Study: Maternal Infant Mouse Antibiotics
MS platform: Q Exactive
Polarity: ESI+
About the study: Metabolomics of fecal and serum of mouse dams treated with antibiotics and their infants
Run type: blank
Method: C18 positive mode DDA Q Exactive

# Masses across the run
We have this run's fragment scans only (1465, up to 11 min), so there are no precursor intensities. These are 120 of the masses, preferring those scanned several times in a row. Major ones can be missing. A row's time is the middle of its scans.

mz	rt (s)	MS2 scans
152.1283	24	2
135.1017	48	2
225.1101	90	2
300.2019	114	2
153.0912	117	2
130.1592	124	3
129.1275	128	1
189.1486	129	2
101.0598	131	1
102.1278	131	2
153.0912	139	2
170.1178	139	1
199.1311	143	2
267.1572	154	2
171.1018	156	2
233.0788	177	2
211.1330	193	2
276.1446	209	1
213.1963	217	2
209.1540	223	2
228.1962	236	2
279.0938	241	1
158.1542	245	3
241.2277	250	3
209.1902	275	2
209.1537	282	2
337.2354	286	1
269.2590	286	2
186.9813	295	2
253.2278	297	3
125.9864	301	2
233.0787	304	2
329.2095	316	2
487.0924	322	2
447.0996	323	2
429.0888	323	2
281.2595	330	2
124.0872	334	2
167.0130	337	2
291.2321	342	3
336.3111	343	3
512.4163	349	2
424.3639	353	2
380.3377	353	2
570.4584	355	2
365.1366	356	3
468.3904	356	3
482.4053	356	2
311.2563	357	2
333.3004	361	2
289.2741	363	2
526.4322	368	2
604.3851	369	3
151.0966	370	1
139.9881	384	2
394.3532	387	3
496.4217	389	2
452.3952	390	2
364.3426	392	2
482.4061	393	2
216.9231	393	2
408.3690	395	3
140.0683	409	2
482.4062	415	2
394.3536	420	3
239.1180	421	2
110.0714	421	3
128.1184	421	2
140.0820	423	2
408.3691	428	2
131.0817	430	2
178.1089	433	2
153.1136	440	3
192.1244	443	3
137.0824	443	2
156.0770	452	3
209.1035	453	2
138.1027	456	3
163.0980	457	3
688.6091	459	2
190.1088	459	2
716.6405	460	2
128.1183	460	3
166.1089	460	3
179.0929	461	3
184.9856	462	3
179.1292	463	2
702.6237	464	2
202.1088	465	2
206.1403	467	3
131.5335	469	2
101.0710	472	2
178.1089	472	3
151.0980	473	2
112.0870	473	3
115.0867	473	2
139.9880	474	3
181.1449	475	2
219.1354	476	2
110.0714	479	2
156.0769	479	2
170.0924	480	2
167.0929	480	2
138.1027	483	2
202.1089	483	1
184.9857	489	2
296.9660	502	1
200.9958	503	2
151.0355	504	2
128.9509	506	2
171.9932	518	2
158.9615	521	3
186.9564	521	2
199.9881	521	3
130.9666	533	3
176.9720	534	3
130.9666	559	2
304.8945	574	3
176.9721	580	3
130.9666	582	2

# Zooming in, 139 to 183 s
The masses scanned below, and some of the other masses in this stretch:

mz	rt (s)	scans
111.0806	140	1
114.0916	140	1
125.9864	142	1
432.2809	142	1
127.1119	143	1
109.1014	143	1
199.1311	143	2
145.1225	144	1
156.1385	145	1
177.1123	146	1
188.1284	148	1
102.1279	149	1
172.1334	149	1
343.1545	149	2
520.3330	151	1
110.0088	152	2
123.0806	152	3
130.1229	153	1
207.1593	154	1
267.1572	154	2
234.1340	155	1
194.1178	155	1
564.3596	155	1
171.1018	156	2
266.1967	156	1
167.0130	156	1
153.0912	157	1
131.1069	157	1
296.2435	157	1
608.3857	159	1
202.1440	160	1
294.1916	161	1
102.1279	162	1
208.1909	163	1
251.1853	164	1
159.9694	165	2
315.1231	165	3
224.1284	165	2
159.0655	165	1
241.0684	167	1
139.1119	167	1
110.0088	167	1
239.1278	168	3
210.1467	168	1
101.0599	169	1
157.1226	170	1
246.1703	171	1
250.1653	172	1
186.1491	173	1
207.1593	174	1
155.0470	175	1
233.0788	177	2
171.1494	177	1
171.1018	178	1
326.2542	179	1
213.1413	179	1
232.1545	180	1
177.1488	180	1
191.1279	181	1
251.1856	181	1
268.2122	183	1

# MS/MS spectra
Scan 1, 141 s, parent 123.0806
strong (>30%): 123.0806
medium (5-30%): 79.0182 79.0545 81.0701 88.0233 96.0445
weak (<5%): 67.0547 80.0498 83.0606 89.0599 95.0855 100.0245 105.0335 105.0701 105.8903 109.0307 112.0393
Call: Precursor loses H2O to 105.0701, CO to 95.0855, C2H2O to 81.0701. C8H11O+; most likely C8H10O as [M+H]+. No structure assigned.

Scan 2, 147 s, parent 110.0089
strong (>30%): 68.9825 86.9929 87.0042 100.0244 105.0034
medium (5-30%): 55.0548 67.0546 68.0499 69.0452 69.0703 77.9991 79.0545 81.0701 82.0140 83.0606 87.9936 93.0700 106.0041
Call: Likely magnesium adduct ion: MgC3H4NO2+.

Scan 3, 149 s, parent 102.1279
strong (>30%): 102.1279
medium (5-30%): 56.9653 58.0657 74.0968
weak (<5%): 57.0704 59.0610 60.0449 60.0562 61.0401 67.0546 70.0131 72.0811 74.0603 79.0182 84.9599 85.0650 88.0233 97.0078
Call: Precursor loses C2H4 to 74.0968. C6H16N+; most likely C6H15N as [M+H]+. No structure assigned.

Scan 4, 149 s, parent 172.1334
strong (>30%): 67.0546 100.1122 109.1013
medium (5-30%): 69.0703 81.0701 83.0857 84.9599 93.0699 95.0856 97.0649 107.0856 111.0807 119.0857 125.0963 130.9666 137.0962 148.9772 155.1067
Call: Assigned ions: 155.1067 C9H15O2+, 125.0963 C8H13O+, 111.0807 C7H11O+, 109.1013 C8H13+, 95.0856 C7H11+, 67.0546 C5H7+. The ion is C9H18NO2+.

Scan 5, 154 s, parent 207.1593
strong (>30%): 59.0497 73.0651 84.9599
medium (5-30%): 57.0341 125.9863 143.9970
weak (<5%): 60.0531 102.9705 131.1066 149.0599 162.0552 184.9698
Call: Fragment formulas: 73.0651 C4H9O+, 59.0497 C3H7O+, 57.0341 C3H5O+. C10H23O4+; most likely C10H22O4 as [M+H]+. No structure assigned. Class: Organooxygen compounds.
Candidates for C10H22O4 [M+H]+, with the chance of each: 3-[3-(3-methoxypropoxy)propoxy]propan-1-ol, COCCCOCCCOCCCO: 0.18; COCC(C)OCC(C)OCC(C)O: 0.12; something else: 0.70

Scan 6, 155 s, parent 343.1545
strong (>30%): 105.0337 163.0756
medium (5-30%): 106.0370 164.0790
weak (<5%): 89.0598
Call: Peaks explained: 163.0756 C10H11O2+, 105.0337 C7H5O+. Tentatively Di(propylene glycol) dibenzoate, CC(COCC(C)OC(=O)c1ccccc1)OC(=O)c1ccccc1 (C20H22O5, [M+H]+).
Candidates for C20H22O5 [M+H]+, with the chance of each: Di(propylene glycol) dibenzoate, CC(COCC(C)OC(=O)c1ccccc1)OC(=O)c1ccccc1: 0.61; 2-(2-benzoyloxypropoxy)propyl benzoate, CC(COC(=O)c1ccccc1)OCC(C)OC(=O)c1ccccc1: 0.11; 3-(3-benzoyloxypropoxy)propyl benzoate, O=C(OCCCOCCCOC(=O)c1ccccc1)c1ccccc1: 0.10; 2-(1-benzoyloxypropan-2-yloxy)propyl benzoate, CC(COC(=O)c1ccccc1)OC(C)COC(=O)c1ccccc1: 0.09; something else: 0.09

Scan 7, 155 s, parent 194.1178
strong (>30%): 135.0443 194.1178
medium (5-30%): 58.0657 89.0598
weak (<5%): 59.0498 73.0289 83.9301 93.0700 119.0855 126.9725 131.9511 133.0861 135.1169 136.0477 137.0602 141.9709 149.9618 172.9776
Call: Precursor loses C3H9N to 135.0443. Fragments: 135.0443 C8H7O2+, 58.0657 C3H8N+. Tentative composition C11H16NO2+.
Candidates for C11H16NO2 [M]+, with the chance of each: (3-carboxyphenyl)methyl-trimethylazanium, C[N+](C)(C)Cc1cccc(C(=O)O)c1: 0.37; (4-carboxyphenyl)methyl-trimethylazanium, C[N+](C)(C)Cc1ccc(C(=O)O)cc1: 0.05; something else: 0.58

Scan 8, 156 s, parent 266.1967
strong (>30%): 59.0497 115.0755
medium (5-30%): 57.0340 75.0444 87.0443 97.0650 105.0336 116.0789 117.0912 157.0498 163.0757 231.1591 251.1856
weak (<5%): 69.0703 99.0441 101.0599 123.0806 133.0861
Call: C12H28NO5+; most likely C12H24O5 as [M+NH4]+. No structure assigned.

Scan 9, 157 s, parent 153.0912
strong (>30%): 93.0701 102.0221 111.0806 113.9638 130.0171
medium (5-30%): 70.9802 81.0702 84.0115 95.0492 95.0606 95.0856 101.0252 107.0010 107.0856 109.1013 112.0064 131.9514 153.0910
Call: Precursor loses C2H2O to 111.0806, CO2 to 109.1013, CH2O2 to 107.0856, C2H4O2 to 93.0701. C9H13O2+; most likely C9H12O2 as [M+H]+. No structure assigned. Much of the strong signal is not assigned to this ion.

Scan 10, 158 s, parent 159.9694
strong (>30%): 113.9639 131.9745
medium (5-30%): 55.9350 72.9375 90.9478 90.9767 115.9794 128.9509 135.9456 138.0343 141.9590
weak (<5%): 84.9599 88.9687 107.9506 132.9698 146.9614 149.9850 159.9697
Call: Reads as inorganic or metal-containing ion.

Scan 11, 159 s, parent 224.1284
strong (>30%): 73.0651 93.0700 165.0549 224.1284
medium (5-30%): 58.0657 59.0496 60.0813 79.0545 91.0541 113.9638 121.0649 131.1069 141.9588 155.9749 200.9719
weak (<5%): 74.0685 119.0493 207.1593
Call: Precursor loses C3H9N to 165.0549. The ion is C12H18NO3+. This scan alone may not settle the call.

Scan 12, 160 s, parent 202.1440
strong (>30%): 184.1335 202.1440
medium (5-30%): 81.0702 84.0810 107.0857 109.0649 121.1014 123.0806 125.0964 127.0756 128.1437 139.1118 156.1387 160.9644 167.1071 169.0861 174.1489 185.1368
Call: Assigned product ions: 184.1335 C10H18NO2+, 174.1489 C9H20NO2+, 167.1071 C10H15O2+, 125.0964 C8H13O+, 121.1014 C9H13+, 109.0649 C7H9O+. The ion is C10H20NO3+.

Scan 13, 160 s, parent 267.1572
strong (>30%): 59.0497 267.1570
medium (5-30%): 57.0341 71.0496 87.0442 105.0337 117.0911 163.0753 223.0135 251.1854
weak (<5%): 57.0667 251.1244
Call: C13H24NaO4+; most likely C13H24O4 as [M+Na]+. No structure assigned. This ion alone may not settle the call.

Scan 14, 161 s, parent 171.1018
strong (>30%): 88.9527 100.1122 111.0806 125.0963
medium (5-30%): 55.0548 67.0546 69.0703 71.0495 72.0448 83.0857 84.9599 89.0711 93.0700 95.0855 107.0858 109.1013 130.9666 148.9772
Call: Precursor loses CH2O2 to 125.0963, C2H4O2 to 111.0806, CH2O2 + H2O to 107.0858. Assigned ions: 125.0963 C8H13O+, 111.0806 C7H11O+. C9H15O3+; most likely C9H14O3 as [M+H]+. No structure assigned. Much of the strong signal is not assigned to this ion.

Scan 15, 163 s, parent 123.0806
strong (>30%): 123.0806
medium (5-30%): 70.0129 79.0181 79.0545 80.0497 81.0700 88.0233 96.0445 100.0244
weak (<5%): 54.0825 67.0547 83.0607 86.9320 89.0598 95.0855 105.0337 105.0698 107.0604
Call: Precursor loses H2O to 105.0698, CO to 95.0855, C2H2O to 81.0700. Peaks explained: 105.0698 C8H9+, 95.0855 C7H11+, 81.0700 C6H9+, 79.0545 C6H7+, 79.0181 C5H3O+, 67.0547 C5H7+. The ion is C8H11O+. Possibly formed in the source.

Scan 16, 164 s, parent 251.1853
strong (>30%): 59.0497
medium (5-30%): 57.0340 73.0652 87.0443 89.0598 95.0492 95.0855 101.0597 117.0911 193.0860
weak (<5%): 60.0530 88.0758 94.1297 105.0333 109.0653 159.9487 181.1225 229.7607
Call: C12H27O5+; most likely C12H26O5 as [M+H]+. No structure assigned.
Candidates for C12H26O5 [M+H]+, with the chance of each: Tetrapropylene glycol, CC(O)COC(C)COC(C)COC(C)CO: 0.44; CC(O)COC(C)COCC(C)OCC(C)O: 0.05; something else: 0.51

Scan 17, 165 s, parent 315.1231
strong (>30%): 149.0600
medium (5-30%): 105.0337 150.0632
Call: Peaks explained: 149.0600 C9H9O2+, 105.0337 C7H5O+. Likely Diethylene glycol dibenzoate, O=C(OCCOCCOC(=O)c1ccccc1)c1ccccc1 (C18H18O5, [M+H]+).
Candidates for C18H18O5 [M+H]+, with the chance of each: Diethylene glycol dibenzoate, O=C(OCCOCCOC(=O)c1ccccc1)c1ccccc1: 0.84; something else: 0.16

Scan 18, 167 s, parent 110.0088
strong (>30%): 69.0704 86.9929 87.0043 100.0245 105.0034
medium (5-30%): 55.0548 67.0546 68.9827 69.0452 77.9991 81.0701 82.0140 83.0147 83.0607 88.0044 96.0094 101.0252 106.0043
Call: Likely magnesium adduct ion: MgC3H4NO2+.

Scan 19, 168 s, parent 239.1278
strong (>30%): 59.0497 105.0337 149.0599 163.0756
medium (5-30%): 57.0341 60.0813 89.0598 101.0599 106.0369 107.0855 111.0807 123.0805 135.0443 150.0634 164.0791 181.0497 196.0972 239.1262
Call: Assigned product ions: 181.0497 C9H9O4+, 163.0756 C10H11O2+, 149.0599 C9H9O2+, 105.0337 C7H5O+, 101.0599 C5H9O2+, 59.0497 C3H7O+. Tentative composition C13H19O4+.

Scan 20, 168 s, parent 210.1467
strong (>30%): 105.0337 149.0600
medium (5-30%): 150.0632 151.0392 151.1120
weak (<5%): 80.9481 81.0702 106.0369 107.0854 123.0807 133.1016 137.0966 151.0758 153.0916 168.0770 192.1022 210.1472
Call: The ion is C10H21NNaO2+. This ion alone may not settle the call. Much of the strong signal is not assigned to this ion.

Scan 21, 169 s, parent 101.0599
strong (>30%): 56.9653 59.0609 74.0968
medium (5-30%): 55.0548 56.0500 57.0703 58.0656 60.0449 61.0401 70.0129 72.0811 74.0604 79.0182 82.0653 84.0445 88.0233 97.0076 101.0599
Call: Precursor loses CH2O2 to 55.0548. Tentative composition C5H9O2+. Possibly formed in the source. Much of the strong signal is not assigned to this ion.

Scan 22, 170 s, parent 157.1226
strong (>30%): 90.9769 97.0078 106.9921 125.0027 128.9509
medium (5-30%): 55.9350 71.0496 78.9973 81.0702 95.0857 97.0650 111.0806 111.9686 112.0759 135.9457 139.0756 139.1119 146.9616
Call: Precursor loses H2O to 139.1119. C9H17O2+; most likely C9H16O2 as [M+H]+. No structure assigned. Much of the strong signal is not assigned to this ion.

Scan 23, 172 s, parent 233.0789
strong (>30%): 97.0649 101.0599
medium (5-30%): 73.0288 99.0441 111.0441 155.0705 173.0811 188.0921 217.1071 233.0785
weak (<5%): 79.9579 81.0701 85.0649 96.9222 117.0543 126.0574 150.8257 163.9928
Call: Likely 2-(2-Hydroxyethoxy)ethyl benzoate, O=C(OCCOCCO)c1ccccc1 (C11H14O4, [M+Na]+). This ion alone may not settle the call.

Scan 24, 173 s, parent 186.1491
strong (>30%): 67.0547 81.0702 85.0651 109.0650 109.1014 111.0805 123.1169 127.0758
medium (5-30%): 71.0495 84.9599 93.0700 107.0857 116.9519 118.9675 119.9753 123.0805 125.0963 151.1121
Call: Fragments: 127.0758 C7H11O2+, 123.1169 C9H15+, 109.1014 C8H13+, 109.0650 C7H9O+, 81.0702 C6H9+, 67.0547 C5H7+. C10H20NO2+; most likely C10H16O2 as [M+NH4]+. No structure assigned.

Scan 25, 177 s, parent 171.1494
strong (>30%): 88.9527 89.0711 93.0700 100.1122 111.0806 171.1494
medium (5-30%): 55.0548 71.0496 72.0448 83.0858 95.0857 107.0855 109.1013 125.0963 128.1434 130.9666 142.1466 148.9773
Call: C9H19N2O+; most likely C9H18N2O as [M+H]+. No structure assigned.

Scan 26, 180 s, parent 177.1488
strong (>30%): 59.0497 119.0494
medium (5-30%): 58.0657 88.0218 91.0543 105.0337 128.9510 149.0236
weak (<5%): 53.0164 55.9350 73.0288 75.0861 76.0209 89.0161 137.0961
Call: C9H21O3+; most likely C9H20O3 as [M+H]+. No structure assigned.
Candidates for C9H20O3 [M+H]+, with the chance of each: 1-(1-propoxypropan-2-yloxy)propan-2-ol, CCCOCC(C)OCC(C)O: 0.21; something else: 0.79

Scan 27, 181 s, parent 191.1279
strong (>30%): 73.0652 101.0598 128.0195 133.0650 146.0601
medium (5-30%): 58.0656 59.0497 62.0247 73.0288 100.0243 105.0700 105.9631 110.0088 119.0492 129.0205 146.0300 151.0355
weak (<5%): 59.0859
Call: Peaks explained: 101.0598 C5H9O2+, 73.0652 C4H9O+. C9H19O4+; most likely C9H18O4 as [M+H]+. No structure assigned. Much of the strong signal is not assigned to this ion.

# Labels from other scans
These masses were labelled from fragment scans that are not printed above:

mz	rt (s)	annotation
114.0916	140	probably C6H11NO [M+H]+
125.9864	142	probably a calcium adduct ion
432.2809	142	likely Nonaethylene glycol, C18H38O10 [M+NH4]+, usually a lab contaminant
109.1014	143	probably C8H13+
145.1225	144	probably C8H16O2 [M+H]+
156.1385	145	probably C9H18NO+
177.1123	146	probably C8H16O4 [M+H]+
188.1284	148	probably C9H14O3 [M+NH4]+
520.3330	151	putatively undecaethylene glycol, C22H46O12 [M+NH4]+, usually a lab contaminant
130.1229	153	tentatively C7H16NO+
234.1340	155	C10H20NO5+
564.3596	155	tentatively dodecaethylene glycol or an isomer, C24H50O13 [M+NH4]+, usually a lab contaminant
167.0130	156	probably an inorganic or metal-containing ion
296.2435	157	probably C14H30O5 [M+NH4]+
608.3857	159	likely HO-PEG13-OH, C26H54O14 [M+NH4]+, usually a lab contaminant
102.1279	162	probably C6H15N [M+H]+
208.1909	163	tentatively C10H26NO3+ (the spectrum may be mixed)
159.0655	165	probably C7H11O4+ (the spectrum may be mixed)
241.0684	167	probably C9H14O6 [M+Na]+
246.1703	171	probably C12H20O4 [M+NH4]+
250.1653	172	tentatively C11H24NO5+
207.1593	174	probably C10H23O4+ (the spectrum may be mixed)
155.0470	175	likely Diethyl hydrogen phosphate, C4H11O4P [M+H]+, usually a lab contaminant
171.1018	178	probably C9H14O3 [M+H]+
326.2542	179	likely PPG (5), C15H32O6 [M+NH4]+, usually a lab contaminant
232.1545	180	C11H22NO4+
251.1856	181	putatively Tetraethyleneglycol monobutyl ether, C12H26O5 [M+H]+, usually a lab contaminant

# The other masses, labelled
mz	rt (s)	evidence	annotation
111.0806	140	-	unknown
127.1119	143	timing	probably [M+H-H2O]+ of the molecule that gives 145.1225 (C8H16O2)
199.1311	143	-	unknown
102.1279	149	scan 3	probably C6H15N [M+H]+
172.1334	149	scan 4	C9H18NO2+
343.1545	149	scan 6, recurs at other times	tentatively Di(propylene glycol) dibenzoate, C20H22O5 [M+H]+, usually a lab contaminant (perhaps background, or a peak's tail)
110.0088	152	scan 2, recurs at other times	probably a magnesium adduct ion (perhaps background, or a peak's tail)
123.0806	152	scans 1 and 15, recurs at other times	probably C8H10O [M+H]+ (perhaps background, or a peak's tail)
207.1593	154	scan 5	probably C10H22O4 [M+H]+
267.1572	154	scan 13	probably C13H24O4 [M+Na]+
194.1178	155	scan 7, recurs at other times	tentatively C11H16NO2+ (perhaps background, or a peak's tail)
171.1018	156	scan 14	probably C9H14O3 [M+H]+ (the spectrum may be mixed)
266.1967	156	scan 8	probably C12H24O5 [M+NH4]+
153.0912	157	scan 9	probably C9H12O2 [M+H]+ (the spectrum may be mixed)
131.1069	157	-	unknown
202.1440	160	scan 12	C10H20NO3+
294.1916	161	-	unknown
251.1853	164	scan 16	probably C12H26O5 [M+H]+
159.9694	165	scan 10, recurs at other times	probably an inorganic or metal-containing ion (perhaps background, or a peak's tail)
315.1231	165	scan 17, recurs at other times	likely Diethylene glycol dibenzoate, C18H18O5 [M+H]+, usually a lab contaminant (perhaps background, or a peak's tail)
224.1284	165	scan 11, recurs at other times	probably C12H18NO3+ (perhaps background, or a peak's tail)
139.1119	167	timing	probably [M+H-H2O]+ of the molecule that gives 157.1226 (C9H16O2)
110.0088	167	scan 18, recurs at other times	probably a magnesium adduct ion (perhaps background, or a peak's tail)
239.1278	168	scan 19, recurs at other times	tentatively C13H19O4+ (perhaps background, or a peak's tail)
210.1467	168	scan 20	probably C10H21NNaO2+ (the spectrum may be mixed)
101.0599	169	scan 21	tentatively C5H9O2+ (the spectrum may be mixed)
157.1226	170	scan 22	probably C9H16O2 [M+H]+ (the spectrum may be mixed)
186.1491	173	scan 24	probably C10H16O2 [M+NH4]+
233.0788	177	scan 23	likely 2-(2-Hydroxyethoxy)ethyl benzoate, C11H14O4 [M+Na]+, usually a lab contaminant
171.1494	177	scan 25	probably C9H18N2O [M+H]+
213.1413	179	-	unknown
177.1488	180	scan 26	probably C9H20O3 [M+H]+
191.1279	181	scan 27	probably C9H18O4 [M+H]+ (the spectrum may be mixed)
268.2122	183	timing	probably [M+NH4]+ of the molecule that gives 251.1856 (putatively Tetraethyleneglycol monobutyl ether), usually a lab contaminant

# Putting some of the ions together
- At 144 s, 2 masses probably come from one molecule, C8H16O2: 145.1225 [M+H]+ and 127.1119 [M+H-H2O]+.
- At 170 s, 2 masses probably come from one molecule, C9H16O2: 157.1226 [M+H]+ and 139.1119 [M+H-H2O]+.
- At 181 s, 2 masses probably come from one molecule, putatively Tetraethyleneglycol monobutyl ether (C12H26O5), usually a lab contaminant: 251.1856 [M+H]+ and 268.2122 [M+NH4]+.